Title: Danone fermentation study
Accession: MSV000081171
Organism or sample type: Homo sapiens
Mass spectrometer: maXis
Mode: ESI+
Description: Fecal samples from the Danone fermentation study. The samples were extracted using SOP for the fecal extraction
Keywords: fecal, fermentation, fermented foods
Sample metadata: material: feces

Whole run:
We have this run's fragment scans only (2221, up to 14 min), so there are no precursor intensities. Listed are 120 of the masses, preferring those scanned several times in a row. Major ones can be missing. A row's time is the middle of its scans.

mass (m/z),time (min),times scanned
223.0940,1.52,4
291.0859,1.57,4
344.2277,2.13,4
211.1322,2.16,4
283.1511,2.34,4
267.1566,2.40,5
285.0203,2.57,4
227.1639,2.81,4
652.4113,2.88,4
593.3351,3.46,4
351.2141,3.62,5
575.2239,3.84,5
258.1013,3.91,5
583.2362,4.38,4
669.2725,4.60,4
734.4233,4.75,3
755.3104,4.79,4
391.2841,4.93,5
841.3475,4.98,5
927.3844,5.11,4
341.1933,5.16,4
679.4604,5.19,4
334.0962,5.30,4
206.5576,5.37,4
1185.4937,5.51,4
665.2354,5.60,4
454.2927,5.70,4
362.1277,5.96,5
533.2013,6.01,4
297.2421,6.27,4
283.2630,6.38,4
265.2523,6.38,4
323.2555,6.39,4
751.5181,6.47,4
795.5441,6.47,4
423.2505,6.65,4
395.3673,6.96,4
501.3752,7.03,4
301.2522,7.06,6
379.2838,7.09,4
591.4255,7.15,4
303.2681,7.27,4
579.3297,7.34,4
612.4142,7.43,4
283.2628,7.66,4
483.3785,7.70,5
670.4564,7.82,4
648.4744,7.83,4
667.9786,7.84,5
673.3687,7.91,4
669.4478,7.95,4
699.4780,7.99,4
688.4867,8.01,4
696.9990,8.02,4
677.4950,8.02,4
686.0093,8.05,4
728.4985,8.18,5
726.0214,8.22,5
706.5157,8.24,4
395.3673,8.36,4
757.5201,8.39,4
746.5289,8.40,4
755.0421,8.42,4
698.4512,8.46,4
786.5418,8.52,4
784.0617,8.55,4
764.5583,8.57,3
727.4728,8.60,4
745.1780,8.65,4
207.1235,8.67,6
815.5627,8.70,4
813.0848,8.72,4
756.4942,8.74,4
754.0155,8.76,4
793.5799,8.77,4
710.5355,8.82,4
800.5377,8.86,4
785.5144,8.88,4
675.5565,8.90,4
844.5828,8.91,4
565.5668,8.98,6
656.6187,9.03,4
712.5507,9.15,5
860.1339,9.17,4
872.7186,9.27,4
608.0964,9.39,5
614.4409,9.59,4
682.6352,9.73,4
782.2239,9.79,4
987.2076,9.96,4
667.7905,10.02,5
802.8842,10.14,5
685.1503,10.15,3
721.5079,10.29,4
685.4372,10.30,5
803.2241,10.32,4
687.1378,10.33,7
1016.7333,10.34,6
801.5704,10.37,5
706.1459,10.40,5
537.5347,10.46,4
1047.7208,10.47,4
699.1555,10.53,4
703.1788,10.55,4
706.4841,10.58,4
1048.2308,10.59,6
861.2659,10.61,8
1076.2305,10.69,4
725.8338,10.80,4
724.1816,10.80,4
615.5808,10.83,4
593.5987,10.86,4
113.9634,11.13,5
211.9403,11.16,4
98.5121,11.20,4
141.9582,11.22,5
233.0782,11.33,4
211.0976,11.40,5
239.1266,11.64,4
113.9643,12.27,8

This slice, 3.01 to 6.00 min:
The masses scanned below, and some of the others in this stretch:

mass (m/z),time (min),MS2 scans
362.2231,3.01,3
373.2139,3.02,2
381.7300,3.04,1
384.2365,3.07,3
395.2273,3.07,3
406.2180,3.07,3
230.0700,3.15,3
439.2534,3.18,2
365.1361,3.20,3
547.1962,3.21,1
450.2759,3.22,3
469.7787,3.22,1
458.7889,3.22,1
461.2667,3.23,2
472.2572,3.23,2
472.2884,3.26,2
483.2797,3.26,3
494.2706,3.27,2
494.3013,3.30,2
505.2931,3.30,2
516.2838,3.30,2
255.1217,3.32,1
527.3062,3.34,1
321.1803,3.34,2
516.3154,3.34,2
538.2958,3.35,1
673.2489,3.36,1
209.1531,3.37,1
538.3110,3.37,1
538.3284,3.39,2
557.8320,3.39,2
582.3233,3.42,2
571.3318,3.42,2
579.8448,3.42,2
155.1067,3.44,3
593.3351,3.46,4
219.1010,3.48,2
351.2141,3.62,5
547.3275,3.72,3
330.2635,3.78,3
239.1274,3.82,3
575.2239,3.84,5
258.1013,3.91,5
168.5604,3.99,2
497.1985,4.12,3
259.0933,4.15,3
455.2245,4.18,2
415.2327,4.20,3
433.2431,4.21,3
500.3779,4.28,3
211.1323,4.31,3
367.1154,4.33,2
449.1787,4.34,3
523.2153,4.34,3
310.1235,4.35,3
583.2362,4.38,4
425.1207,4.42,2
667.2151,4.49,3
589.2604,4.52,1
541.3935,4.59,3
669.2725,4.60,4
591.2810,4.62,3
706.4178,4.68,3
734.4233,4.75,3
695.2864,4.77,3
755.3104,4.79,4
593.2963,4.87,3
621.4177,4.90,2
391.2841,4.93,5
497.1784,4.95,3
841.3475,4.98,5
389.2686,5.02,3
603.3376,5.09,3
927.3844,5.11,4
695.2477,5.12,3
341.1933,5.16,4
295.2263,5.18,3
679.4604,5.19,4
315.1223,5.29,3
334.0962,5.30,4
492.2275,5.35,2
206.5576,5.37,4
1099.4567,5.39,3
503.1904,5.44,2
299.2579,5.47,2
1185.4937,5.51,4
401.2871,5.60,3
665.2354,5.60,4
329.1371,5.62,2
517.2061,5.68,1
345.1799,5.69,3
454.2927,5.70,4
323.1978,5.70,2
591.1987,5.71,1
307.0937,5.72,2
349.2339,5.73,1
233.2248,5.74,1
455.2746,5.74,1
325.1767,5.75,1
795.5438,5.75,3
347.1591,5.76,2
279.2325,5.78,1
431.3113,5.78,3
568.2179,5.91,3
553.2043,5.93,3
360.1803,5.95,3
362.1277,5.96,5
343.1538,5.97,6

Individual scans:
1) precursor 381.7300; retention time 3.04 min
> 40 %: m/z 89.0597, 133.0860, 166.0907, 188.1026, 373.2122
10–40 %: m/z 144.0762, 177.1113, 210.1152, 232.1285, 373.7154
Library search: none. No formula scored well. By mass alone: 144.0762 C5H10N3O2+, 133.0860 C6H13O3+, 89.0597 C4H9O2+. Possible markers: 133.0860 (polyethylene glycol unit), 89.0597 (polyethylene glycol unit).

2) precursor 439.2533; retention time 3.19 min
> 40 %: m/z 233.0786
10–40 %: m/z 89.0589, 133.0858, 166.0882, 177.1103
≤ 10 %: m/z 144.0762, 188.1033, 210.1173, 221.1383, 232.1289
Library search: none. No formula scored well. By mass alone: 144.0762 C5H10N3O2+, 133.0858 C6H13O3+, 89.0589 C4H9O2+. Possible markers: 133.0858 (polyethylene glycol unit), 89.0589 (polyethylene glycol unit).

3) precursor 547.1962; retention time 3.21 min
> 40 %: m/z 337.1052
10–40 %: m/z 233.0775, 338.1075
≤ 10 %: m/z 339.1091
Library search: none. Candidate ion formulas, none certain: C23H35N2O11S+ 0.13.

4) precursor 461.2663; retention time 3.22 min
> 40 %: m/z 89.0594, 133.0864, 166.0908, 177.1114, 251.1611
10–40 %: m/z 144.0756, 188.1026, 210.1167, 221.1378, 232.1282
Tentative composition C25H37N2O6+. This scan alone may not settle the call. Confidence 0.72.
Annotated peaks:
  251.1611 C10H23N2O5+

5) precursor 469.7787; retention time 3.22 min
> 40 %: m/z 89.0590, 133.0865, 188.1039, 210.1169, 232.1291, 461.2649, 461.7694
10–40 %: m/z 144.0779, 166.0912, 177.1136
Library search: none. No formula scored well. By mass alone: 133.0865 C6H13O3+, 89.0590 C4H9O2+. Possible markers: 133.0865 (polyethylene glycol unit), 89.0590 (polyethylene glycol unit).

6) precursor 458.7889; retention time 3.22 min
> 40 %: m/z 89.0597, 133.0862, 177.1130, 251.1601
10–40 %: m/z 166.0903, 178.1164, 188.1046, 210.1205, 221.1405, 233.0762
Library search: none. No formula scored well. By mass alone: 133.0862 C6H13O3+, 89.0597 C4H9O2+. Possible markers: 133.0862 (polyethylene glycol unit), 89.0597 (polyethylene glycol unit).

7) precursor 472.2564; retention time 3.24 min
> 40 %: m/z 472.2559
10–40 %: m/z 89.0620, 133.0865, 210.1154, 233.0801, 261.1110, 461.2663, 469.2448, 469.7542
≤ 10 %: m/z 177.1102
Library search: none. No formula scored well. By mass alone: 133.0865 C6H13O3+. Possible markers: 133.0865 (polyethylene glycol unit).

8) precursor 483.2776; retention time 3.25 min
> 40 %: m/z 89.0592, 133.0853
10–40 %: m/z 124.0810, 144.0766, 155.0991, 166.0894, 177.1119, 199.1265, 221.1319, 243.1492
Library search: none. No formula scored well. By mass alone: 89.0592 C4H9O2+. Possible markers: 89.0592 (polyethylene glycol unit).

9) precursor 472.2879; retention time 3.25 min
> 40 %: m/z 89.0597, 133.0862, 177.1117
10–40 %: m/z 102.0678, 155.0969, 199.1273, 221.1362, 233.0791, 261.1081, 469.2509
The ion is C24H42NO8+. This scan alone may not settle the call. Confidence 0.91.
Annotated peaks:
  177.1117 C8H17O4+
  133.0862 C6H13O3+
  89.0597 C4H9O2+

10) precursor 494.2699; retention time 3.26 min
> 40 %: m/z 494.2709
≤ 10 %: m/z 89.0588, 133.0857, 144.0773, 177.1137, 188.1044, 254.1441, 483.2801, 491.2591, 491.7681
Tentative composition C24H41NNaO8+. Another ion of the same compound would help confirm this.

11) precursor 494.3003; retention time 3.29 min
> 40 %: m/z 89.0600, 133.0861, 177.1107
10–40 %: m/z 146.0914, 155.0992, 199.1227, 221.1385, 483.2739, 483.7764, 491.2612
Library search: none. No formula scored well. By mass alone: 146.0914 C5H12N3O2+, 133.0861 C6H13O3+, 89.0600 C4H9O2+. Possible markers: 133.0861 (polyethylene glycol unit), 89.0600 (polyethylene glycol unit).

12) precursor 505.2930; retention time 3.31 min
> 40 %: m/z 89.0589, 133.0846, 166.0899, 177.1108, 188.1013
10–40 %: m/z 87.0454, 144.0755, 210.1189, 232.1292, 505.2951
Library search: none. No formula scored well. By mass alone: 89.0589 C4H9O2+. Possible markers: 89.0589 (polyethylene glycol unit).

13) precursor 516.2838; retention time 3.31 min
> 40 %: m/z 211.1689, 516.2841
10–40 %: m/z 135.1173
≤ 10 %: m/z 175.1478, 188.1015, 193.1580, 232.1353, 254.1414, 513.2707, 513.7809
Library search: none. No formula scored well. By mass alone: 135.1173 C10H15+.

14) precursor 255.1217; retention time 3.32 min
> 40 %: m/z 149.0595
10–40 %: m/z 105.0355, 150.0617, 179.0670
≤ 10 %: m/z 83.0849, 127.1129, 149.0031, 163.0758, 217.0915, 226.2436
C13H19O5+; most likely C13H18O5 as [M+H]+. No structure assigned. This scan alone may not settle the call. Confidence 0.75.
Candidates for C13H18O5 [M+H]+, with the chance of each:
  2-[2-(2-hydroxyethoxy)ethoxy]ethyl benzoate, O=C(OCCOCCOCCO)c1ccccc1: 0.21
  CCOC1OC=C(C(=O)OC)C2CC=C(CO)C12: 0.03
  other: 0.76
Annotated peaks:
  163.0758 C10H11O2+ (C3H8O3 lost)
  149.0595 C9H9O2+ (C4H10O3 lost)
  83.0849 C6H11+ (C7H8O5 lost)

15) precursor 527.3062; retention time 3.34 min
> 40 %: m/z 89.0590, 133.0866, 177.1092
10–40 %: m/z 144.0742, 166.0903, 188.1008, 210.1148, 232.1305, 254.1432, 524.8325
Tentative composition C24H47O12+. This scan alone may not settle the call. Much of the strong signal is not assigned to this ion.

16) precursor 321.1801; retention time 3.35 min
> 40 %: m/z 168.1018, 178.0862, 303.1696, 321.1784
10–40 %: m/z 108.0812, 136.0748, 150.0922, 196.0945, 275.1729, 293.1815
C17H25N2O4+; most likely C17H24N2O4 as [M+H]+. No structure assigned. This scan alone may not settle the call. Confidence 0.76.
Annotated peaks:
  321.1784 C17H25N2O4+ (precursor)
  303.1696 C17H23N2O3+ (H2O lost)
  178.0862 C10H12NO2+ (C7H13NO2 lost)
  168.1018 C9H14NO2+ (C8H11NO2 lost)
  136.0748 C8H10NO+ (C9H15NO3 lost)
  108.0812 C7H10N+

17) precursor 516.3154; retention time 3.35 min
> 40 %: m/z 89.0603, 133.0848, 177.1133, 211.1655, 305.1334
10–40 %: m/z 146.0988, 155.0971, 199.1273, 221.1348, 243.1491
Tentative composition C26H46NO9+. This scan alone may not settle the call.

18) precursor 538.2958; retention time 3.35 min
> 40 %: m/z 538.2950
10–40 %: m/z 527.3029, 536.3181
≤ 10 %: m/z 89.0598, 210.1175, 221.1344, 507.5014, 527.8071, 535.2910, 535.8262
Tentative composition C26H45NNaO9+. Another ion of the same compound would help confirm this.

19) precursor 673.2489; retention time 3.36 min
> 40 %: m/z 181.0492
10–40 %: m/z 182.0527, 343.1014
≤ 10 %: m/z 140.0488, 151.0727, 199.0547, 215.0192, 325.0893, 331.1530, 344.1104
C34H41O14+; most likely C34H40O14 as [M+H]+. No structure assigned. Confidence 0.82. Class: Tannins.
Annotated peaks:
  343.1014 C15H19O9+
  331.1530 C19H23O5+
  215.0192 C8H7O7+
  181.0492 C9H9O4+

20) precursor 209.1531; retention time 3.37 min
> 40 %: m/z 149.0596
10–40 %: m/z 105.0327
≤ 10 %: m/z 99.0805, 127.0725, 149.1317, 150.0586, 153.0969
The ion is C13H21O2+. Much of the strong signal is not assigned to this ion.

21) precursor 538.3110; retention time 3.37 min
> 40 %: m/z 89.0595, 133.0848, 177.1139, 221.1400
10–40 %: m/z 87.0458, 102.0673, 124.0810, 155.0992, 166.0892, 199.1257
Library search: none. No formula scored well. By mass alone: 89.0595 C4H9O2+. Possible markers: 89.0595 (polyethylene glycol unit).

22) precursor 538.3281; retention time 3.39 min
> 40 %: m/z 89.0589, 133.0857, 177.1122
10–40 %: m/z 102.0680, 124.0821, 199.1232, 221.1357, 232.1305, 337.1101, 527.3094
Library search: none. No formula scored well. By mass alone: 133.0857 C6H13O3+, 89.0589 C4H9O2+. Possible markers: 133.0857 (polyethylene glycol unit), 89.0589 (polyethylene glycol unit).

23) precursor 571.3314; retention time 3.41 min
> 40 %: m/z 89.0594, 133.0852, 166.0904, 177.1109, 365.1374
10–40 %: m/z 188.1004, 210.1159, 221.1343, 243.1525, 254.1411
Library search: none. No formula scored well. By mass alone: 89.0594 C4H9O2+. Possible markers: 89.0594 (polyethylene glycol unit).

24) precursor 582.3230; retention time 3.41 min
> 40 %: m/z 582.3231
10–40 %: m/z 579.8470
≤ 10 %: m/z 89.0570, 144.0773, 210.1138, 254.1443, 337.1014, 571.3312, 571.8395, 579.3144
Tentative composition C28H49NNaO10+. Another ion of the same compound would help confirm this.

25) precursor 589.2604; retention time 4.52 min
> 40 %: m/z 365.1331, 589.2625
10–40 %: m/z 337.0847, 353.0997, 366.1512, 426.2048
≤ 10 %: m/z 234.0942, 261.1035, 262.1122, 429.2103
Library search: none. No formula scored well.

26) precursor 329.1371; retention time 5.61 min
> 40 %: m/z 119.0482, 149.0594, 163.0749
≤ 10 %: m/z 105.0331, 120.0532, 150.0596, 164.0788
[M+H]+ of C19H20O5; best candidate, uncertain: 2-(2-benzoyloxyethoxy)ethyl 4-methylbenzoate, Cc1ccc(C(=O)OCCOCCOC(=O)c2ccccc2)cc1. Confidence 0.62. Class: Benzene and substituted derivatives.
Candidates for C19H20O5 [M+H]+, with the chance of each:
  2-(2-benzoyloxyethoxy)ethyl 4-methylbenzoate, Cc1ccc(C(=O)OCCOCCOC(=O)c2ccccc2)cc1: 0.62
  other: 0.38
Annotated peaks:
  163.0749 C10H11O2+ (C9H10O3 lost)
  149.0594 C9H9O2+ (C10H12O3 lost)
  119.0482 C8H7O+
  105.0331 C7H5O+

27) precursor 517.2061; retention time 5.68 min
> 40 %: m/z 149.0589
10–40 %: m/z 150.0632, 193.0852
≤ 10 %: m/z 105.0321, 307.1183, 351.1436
C27H33O10+; most likely C27H32O10 as [M+H]+. No structure assigned. Confidence 0.70. Class: Benzene and substituted derivatives.
Candidates for C27H32O10 [M+H]+, with the chance of each:
  O=C(CCCC(=O)OCCOCCOC(=O)c1ccccc1)OCCOCCOC(=O)c1ccccc1 (in silico): 0.15
  CC(C)(C(=O)OCCOCCOC(=O)c1ccccc1)C(=O)OCCOCCOC(=O)c1ccccc1 (in silico): 0.03
  other: 0.82
Annotated peaks:
  351.1436 C18H23O7+ (C9H10O3 lost)
  307.1183 C16H19O6+
  193.0852 C11H13O3+
  149.0589 C9H9O2+

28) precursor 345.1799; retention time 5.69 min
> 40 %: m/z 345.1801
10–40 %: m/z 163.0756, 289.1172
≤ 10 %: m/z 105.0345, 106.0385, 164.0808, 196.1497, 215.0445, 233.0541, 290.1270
C19H25N2O4+; most likely C19H24N2O4 as [M+H]+. No structure assigned. This scan alone may not settle the call. Confidence 0.74.
Annotated peaks:
  345.1801 C19H25N2O4+ (precursor)
  290.1270 C15H18N2O4+•
  289.1172 C15H17N2O4+ (C4H8 lost)
  233.0541 C11H9N2O4+ (C8H16 lost)
  215.0445 C11H7N2O3+ (C8H18O lost)
  163.0756 C10H11O2+ (C9H14N2O2 lost)

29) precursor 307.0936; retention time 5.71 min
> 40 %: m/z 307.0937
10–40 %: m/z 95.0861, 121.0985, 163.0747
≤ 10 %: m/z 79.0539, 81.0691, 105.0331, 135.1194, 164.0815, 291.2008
[M+Na]+ of C17H16O4; best candidate, uncertain: Flavokawain b, COc1cc(O)c(C(=O)C=Cc2ccccc2)c(OC)c1. Confidence 0.58.
Candidates for C17H16O4 [M+Na]+, with the chance of each:
  Flavokawain b, COc1cc(O)c(C(=O)C=Cc2ccccc2)c(OC)c1: 0.58
  Demethoxymatteucinol, Cc1c(O)c(C)c2c(c1O)C(=O)CC(c1ccccc1)O2: 0.04
  3-(3,4-dimethoxyphenyl)-1-(4-hydroxyphenyl)prop-2-en-1-one, COc1ccc(C=CC(=O)c2ccc(O)cc2)cc1OC: 0.04
  other: 0.34
Annotated peaks:
  307.0937 C17H16NaO4+ (precursor)
  163.0747 C10H11O2+ (C7H5NaO2 lost)
  105.0331 C7H5O+
  95.0861 C7H11+
  81.0691 C6H9+
  79.0539 C6H7+

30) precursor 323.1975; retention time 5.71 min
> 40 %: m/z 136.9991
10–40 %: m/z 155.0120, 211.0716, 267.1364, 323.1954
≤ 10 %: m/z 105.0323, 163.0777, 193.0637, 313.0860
Likely butyl 3-dibutoxyphosphorylpropanoate, CCCCOC(=O)CCP(=O)(OCCCC)OCCCC (C15H31O5P, [M+H]+). Confidence 0.71. Class: Organic phosphonic acids and derivatives.
Candidates for C15H31O5P [M+H]+, with the chance of each:
  butyl 3-dibutoxyphosphorylpropanoate, CCCCOC(=O)CCP(=O)(OCCCC)OCCCC: 0.71
  other: 0.29
Annotated peaks:
  323.1954 C15H32O5P+ (precursor)
  267.1364 C11H24O5P+ (C4H8 lost)
  211.0716 C7H16O5P+ (C8H16 lost)
  136.9991 C3H6O4P+ (C12H26O lost)
  105.0323 C7H5O+

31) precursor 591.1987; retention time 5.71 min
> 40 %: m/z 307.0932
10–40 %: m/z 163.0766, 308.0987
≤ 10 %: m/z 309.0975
Appears at about the same time as scan 29, and the two masses fit one molecule, C17H16O4, as [M+Na]+ there and [2M+Na]+ here. That would make the ion C34H32NaO8+.
Annotated peaks:
  307.0932 C17H16NaO4+

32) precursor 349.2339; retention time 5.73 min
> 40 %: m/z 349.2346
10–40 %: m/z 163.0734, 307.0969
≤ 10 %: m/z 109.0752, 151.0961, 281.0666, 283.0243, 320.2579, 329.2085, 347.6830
The ion is C19H34NaO4+. Another ion of the same compound would help confirm this.

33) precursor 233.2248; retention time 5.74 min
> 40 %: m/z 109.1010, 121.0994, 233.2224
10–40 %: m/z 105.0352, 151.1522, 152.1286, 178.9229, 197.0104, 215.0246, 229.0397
The ion is C17H29+. This scan alone may not settle the call.

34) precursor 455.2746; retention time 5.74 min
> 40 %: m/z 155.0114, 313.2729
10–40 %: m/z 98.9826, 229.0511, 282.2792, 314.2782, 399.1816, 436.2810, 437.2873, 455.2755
Tentative composition C21H44O8P+. This scan alone may not settle the call.

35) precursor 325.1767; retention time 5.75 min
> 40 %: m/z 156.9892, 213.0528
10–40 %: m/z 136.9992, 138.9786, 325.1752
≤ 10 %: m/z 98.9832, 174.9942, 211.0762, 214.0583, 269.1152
C14H30O6P+; most likely C14H29O6P as [M+H]+. No structure assigned. This scan alone may not settle the call. Confidence 0.84.
Annotated peaks:
  325.1752 C14H30O6P+ (precursor)
  269.1152 C10H22O6P+ (C4H8 lost)
  213.0528 C6H14O6P+ (C8H16 lost)
  156.9892 C2H6O6P+ (C12H24 lost)
  138.9786 C2H4O5P+ (C12H26O lost)
  136.9992 C3H6O4P+ (C11H24O2 lost)
  98.9832 H4O4P+

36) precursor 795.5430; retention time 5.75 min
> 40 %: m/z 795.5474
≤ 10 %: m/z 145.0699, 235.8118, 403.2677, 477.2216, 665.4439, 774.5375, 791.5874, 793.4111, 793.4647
Tentative composition C39H80NaO14+. Another ion of the same compound would help confirm this.

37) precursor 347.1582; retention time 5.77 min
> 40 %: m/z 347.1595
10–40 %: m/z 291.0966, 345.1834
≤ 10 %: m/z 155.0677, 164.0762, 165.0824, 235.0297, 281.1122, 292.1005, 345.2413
Appears at about the same time as scan 35, and together they fit one molecule, C14H29O6P, as [M+H]+ there and [M+Na]+ here. So this ion is probably C14H29NaO6P+.

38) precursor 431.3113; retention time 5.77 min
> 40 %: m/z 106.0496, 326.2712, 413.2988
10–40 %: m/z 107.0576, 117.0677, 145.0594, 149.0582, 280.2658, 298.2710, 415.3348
Tentative composition C22H43N2O6+. This scan alone may not settle the call.

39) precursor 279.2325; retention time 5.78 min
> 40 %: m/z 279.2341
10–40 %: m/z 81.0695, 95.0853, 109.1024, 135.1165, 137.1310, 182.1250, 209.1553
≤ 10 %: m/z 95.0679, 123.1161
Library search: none. No formula scored well. By mass alone: 135.1165 C10H15+, 123.1161 C9H15+, 95.0853 C7H11+, 81.0695 C6H9+.

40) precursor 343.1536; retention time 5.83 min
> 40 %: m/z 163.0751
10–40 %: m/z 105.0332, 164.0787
[M+H]+ of C20H22O5; probably Di(propylene glycol) dibenzoate, CC(COCC(C)OC(=O)c1ccccc1)OC(=O)c1ccccc1 or a near isomer. Confidence 0.84. Class: Benzene and substituted derivatives.
Candidates for C20H22O5 [M+H]+, with the chance of each:
  Di(propylene glycol) dibenzoate, CC(COCC(C)OC(=O)c1ccccc1)OC(=O)c1ccccc1: 0.34
  2-(2-benzoyloxypropoxy)propyl benzoate, CC(COC(=O)c1ccccc1)OCC(C)OC(=O)c1ccccc1: 0.11
  3-(3-benzoyloxypropoxy)propyl benzoate, O=C(OCCCOCCCOC(=O)c1ccccc1)c1ccccc1: 0.10
  2-(1-benzoyloxypropan-2-yloxy)propyl benzoate, CC(COC(=O)c1ccccc1)OC(C)COC(=O)c1ccccc1: 0.09
  other: 0.36
Annotated peaks:
  163.0751 C10H11O2+ (C10H12O3 lost)
  105.0332 C7H5O+

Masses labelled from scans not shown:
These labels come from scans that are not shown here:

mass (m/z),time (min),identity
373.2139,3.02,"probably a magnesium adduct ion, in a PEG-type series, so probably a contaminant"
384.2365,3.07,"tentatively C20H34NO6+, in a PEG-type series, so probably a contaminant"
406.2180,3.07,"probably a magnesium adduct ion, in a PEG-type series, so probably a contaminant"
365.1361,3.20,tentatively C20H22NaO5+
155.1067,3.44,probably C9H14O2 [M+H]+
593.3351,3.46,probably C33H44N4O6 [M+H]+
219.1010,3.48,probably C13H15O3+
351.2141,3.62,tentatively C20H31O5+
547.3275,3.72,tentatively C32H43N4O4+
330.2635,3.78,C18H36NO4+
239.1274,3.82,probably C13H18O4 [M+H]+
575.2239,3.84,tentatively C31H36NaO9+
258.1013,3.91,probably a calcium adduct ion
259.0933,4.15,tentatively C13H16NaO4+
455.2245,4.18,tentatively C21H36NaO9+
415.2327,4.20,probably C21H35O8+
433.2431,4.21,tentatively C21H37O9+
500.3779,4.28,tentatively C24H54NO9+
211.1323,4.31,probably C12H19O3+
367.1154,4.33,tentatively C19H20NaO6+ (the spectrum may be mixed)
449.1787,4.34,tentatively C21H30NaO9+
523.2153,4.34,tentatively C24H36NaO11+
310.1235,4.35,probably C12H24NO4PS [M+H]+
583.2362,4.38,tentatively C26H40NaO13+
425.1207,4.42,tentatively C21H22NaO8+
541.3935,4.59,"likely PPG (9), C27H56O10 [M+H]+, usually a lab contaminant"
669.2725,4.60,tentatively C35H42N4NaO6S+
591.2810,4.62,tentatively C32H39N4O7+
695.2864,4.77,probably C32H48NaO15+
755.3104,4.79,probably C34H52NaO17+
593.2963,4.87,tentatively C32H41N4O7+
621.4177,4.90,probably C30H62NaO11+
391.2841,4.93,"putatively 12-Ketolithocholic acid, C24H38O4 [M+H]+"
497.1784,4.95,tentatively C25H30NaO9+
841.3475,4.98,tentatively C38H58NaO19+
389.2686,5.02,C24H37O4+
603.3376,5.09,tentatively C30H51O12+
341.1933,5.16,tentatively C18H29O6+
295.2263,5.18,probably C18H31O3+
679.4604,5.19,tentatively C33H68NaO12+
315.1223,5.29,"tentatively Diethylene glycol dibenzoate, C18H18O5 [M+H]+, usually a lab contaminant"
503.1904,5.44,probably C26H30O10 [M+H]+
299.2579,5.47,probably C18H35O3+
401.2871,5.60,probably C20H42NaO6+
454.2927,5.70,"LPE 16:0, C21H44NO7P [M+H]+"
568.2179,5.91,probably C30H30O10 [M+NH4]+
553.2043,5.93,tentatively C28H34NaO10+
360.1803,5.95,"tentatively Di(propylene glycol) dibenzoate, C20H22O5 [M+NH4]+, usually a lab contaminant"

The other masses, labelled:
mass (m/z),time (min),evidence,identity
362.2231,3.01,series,"probably an ethoxylated polymer, one of a series 44.026 Da apart in neutral mass"
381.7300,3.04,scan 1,unassigned
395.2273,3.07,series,"probably an ethoxylated polymer, one of a series 44.026 Da apart in neutral mass"
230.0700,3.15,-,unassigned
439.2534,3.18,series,"probably an ethoxylated polymer, one of a series 44.026 Da apart in neutral mass"
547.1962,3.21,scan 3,unassigned
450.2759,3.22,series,"probably an ethoxylated polymer, one of a series 44.026 Da apart in neutral mass"
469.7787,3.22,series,"probably an ethoxylated polymer, one of a series 44.026 Da apart in neutral mass"
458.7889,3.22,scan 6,unassigned
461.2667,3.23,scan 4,tentatively C25H37N2O6+
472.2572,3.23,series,"probably an ethoxylated polymer, one of a series 44.026 Da apart in neutral mass"
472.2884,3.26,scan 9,"probably C24H42NO8+, in a PEG-type series, so probably a contaminant"
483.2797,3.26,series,"probably an ethoxylated polymer, one of a series 44.026 Da apart in neutral mass"
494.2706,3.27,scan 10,"tentatively C24H41NNaO8+, in a PEG-type series, so probably a contaminant"
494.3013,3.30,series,"probably an ethoxylated polymer, one of a series 44.026 Da apart in neutral mass"
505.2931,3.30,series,"probably an ethoxylated polymer, one of a series 44.026 Da apart in neutral mass"
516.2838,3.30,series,"probably an ethoxylated polymer, one of a series 44.026 Da apart in neutral mass"
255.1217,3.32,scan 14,probably C13H18O5 [M+H]+
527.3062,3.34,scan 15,"tentatively C24H47O12+ (the spectrum may be mixed), in a PEG-type series, so probably a contaminant"
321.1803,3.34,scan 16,probably C17H24N2O4 [M+H]+
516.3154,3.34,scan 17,"tentatively C26H46NO9+, in a PEG-type series, so probably a contaminant"
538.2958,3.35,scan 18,"tentatively C26H45NNaO9+, in a PEG-type series, so probably a contaminant"
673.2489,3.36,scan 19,probably C34H40O14 [M+H]+
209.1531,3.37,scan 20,probably C13H21O2+ (the spectrum may be mixed)
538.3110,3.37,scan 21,unassigned
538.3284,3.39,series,"probably an ethoxylated polymer, one of a series 44.026 Da apart in neutral mass"
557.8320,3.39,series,"probably an ethoxylated polymer, one of a series 44.026 Da apart in neutral mass"
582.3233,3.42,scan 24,"tentatively C28H49NNaO10+, in a PEG-type series, so probably a contaminant"
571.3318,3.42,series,"probably an ethoxylated polymer, one of a series 44.026 Da apart in neutral mass"
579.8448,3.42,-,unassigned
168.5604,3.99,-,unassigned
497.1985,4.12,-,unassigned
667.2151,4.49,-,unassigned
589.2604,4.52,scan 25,unassigned
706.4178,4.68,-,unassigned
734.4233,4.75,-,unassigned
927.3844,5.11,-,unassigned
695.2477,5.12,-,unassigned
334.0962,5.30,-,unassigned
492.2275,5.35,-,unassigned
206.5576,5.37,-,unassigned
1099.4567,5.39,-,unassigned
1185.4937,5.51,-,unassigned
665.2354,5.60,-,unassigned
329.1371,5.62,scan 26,"tentatively 2-(2-benzoyloxyethoxy)ethyl 4-methylbenzoate, C19H20O5 [M+H]+, usually a lab contaminant"
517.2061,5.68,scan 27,probably C27H32O10 [M+H]+
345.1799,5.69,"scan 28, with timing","probably C19H24N2O4 [M+H]+, though it may just be [M+Na]+ of the molecule that gives 323.1978 (likely butyl 3-dibutoxyphosphorylpropanoate), usually a lab contaminant"
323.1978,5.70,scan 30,"likely butyl 3-dibutoxyphosphorylpropanoate, C15H31O5P [M+H]+, usually a lab contaminant"
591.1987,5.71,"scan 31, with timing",probably [2M+Na]+ of the molecule that gives 307.0937 (tentatively Flavokawain b)
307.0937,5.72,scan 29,"tentatively Flavokawain b, C17H16O4 [M+Na]+"
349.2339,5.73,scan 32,probably C19H34NaO4+
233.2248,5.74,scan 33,probably C17H29+
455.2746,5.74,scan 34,tentatively C21H44O8P+
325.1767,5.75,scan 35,probably C14H29O6P [M+H]+
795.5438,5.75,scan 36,tentatively C39H80NaO14+
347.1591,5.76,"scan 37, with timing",probably [M+Na]+ of the molecule that gives 325.1767 (C14H29O6P)
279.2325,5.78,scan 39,unassigned
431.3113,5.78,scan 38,tentatively C22H43N2O6+
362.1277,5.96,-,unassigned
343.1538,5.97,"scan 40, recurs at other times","likely Di(propylene glycol) dibenzoate or an isomer, C20H22O5 [M+H]+, usually a lab contaminant (perhaps background, or a peak's tail)"

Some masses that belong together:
- At 5.72 min, 2 masses probably come from one molecule, tentatively Flavokawain b (C17H16O4): 307.0937 [M+Na]+ and 591.1987 [2M+Na]+.
- At 5.75 min, 2 masses probably come from one molecule, C14H29O6P: 325.1767 [M+H]+ and 347.1591 [M+Na]+.